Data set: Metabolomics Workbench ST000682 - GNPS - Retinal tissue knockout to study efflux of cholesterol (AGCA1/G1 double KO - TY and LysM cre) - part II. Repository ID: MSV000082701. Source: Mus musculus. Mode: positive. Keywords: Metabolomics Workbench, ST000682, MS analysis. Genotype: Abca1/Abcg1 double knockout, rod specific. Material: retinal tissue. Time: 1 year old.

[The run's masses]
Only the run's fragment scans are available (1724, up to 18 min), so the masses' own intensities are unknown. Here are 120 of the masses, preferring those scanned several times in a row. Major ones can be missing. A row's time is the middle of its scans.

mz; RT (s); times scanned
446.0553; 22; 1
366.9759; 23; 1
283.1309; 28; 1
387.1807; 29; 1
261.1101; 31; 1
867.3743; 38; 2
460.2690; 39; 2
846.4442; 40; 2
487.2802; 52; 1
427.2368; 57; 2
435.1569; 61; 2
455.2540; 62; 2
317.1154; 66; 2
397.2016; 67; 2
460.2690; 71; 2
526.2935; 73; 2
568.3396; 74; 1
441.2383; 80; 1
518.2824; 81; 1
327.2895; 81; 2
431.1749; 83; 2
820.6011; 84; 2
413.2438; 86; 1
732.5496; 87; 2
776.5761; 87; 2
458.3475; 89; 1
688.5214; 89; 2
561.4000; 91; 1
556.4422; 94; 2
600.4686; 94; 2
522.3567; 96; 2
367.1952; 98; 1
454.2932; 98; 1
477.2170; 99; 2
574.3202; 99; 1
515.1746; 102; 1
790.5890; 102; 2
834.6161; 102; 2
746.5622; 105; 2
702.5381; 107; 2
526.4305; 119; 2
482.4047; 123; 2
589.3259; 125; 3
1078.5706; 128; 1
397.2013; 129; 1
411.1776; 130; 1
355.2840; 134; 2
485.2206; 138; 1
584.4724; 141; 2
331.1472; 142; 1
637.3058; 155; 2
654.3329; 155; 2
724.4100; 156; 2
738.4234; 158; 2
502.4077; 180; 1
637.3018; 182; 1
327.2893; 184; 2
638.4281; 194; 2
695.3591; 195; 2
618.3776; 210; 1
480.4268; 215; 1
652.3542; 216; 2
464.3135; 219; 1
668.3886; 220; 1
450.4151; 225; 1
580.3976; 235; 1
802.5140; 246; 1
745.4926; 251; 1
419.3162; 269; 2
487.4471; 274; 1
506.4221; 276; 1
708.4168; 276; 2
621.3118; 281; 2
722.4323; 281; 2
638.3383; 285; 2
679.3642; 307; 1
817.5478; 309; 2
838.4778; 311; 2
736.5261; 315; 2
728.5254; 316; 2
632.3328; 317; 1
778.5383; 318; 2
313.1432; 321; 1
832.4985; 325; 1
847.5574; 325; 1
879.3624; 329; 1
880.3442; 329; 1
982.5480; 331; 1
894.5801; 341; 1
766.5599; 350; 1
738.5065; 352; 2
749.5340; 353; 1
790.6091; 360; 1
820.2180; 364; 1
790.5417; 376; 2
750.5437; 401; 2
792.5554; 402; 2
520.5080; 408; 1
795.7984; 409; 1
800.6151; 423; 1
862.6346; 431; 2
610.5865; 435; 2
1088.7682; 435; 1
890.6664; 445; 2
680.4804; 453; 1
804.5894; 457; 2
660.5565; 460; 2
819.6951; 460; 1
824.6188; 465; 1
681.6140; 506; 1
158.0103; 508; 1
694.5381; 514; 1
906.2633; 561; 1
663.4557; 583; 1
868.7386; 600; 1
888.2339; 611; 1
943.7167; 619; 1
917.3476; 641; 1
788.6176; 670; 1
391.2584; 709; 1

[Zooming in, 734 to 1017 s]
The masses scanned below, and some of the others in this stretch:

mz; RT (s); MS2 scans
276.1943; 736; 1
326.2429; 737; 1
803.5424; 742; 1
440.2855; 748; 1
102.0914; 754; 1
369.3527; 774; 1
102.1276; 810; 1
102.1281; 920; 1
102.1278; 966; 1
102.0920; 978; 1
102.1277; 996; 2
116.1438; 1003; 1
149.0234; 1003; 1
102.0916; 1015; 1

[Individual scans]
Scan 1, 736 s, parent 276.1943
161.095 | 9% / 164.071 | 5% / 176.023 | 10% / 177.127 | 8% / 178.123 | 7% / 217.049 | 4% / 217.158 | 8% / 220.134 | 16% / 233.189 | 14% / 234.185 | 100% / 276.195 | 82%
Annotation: The ion is C17H26NO2+. (p = 0.99).
Peaks:
- 164.071: C9H10NO2+
- 177.127: C12H17O+ loss of C5H9NO
- 178.123: C11H16NO+ loss of C6H10O
- 217.158: C15H21O+ loss of C2H5NO
- 220.134: C13H18NO2+ loss of C4H8
- 233.189: C16H25O+ loss of HNCO
- 234.185: C15H24NO+ loss of C2H2O
- 276.195: precursor

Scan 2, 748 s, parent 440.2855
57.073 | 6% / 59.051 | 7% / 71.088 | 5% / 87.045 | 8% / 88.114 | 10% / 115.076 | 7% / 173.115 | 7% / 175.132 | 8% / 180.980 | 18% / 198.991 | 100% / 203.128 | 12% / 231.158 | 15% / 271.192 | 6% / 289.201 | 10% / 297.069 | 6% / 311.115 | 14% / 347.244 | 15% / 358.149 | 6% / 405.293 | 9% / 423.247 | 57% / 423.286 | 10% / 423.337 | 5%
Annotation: Small ions: 115.076 C6H11O2+, 87.045 C4H7O2+.

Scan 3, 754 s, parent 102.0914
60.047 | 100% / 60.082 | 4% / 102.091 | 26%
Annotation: Best ion formula, uncertain: C5H12NO+. Some main peaks are unassigned, so the spectrum may be mixed.

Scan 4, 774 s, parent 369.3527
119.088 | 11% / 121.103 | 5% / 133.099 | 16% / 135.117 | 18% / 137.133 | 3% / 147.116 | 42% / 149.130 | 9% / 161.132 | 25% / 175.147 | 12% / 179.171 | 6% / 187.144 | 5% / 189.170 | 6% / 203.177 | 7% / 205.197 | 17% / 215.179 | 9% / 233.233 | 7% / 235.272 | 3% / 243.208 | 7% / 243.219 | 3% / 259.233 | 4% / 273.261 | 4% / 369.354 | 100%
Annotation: The ion is C27H45+. (p = 0.99). Likely class: Steroids and steroid derivatives.
Peaks:
- 135.117: C10H15+
- 137.133: C10H17+
- 147.116: C11H15+
- 161.132: C12H17+
- 175.147: C13H19+
- 215.179: C16H23+
- 369.354: precursor

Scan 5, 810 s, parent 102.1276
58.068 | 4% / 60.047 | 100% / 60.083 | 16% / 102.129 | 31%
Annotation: Best ion formula, uncertain: C6H16N+. Some main peaks are unassigned, so the spectrum may be mixed.

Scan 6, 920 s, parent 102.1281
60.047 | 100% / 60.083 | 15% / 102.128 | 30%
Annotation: Best ion formula, uncertain: C6H16N+. Some main peaks are unassigned, so the spectrum may be mixed.

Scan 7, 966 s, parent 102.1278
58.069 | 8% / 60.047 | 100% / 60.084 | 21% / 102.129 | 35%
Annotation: Best ion formula, uncertain: C6H16N+. Some main peaks are unassigned, so the spectrum may be mixed.

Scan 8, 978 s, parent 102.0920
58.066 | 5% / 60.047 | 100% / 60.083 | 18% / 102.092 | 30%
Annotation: Best ion formula, uncertain: C5H12NO+. Some main peaks are unassigned, so the spectrum may be mixed.

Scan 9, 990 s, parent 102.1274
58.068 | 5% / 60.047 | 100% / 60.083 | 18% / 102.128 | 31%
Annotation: Best ion formula, uncertain: C6H16N+. Some main peaks are unassigned, so the spectrum may be mixed.

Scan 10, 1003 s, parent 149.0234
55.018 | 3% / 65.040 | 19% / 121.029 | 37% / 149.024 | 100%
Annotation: The ion is C8H5O3+. (p = 0.99).
Peaks:
- 121.029: C7H5O2+ loss of CO
- 149.024: precursor

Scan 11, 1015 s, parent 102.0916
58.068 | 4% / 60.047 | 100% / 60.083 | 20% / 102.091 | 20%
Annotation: Best ion formula, uncertain: C5H12NO+. Some main peaks are unassigned, so the spectrum may be mixed.

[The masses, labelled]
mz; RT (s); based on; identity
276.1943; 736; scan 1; C17H26NO2+
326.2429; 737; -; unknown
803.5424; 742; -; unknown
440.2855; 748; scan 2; unknown
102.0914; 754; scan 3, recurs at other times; tentatively C5H12NO+ (the spectrum may be mixed) (perhaps background, or a peak's tail)
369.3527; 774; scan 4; C27H45+
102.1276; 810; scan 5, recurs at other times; tentatively C6H16N+ (the spectrum may be mixed) (perhaps background, or a peak's tail)
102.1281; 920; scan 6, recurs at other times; tentatively C6H16N+ (the spectrum may be mixed) (perhaps background, or a peak's tail)
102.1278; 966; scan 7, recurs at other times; tentatively C6H16N+ (the spectrum may be mixed) (perhaps background, or a peak's tail)
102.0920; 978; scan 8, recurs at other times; tentatively C5H12NO+ (the spectrum may be mixed) (perhaps background, or a peak's tail)
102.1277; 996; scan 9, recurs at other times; tentatively C6H16N+ (the spectrum may be mixed) (perhaps background, or a peak's tail)
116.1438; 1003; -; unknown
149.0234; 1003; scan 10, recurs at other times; C8H5O3+ (perhaps background, or a peak's tail)
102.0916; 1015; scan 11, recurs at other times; tentatively C5H12NO+ (the spectrum may be mixed) (perhaps background, or a peak's tail)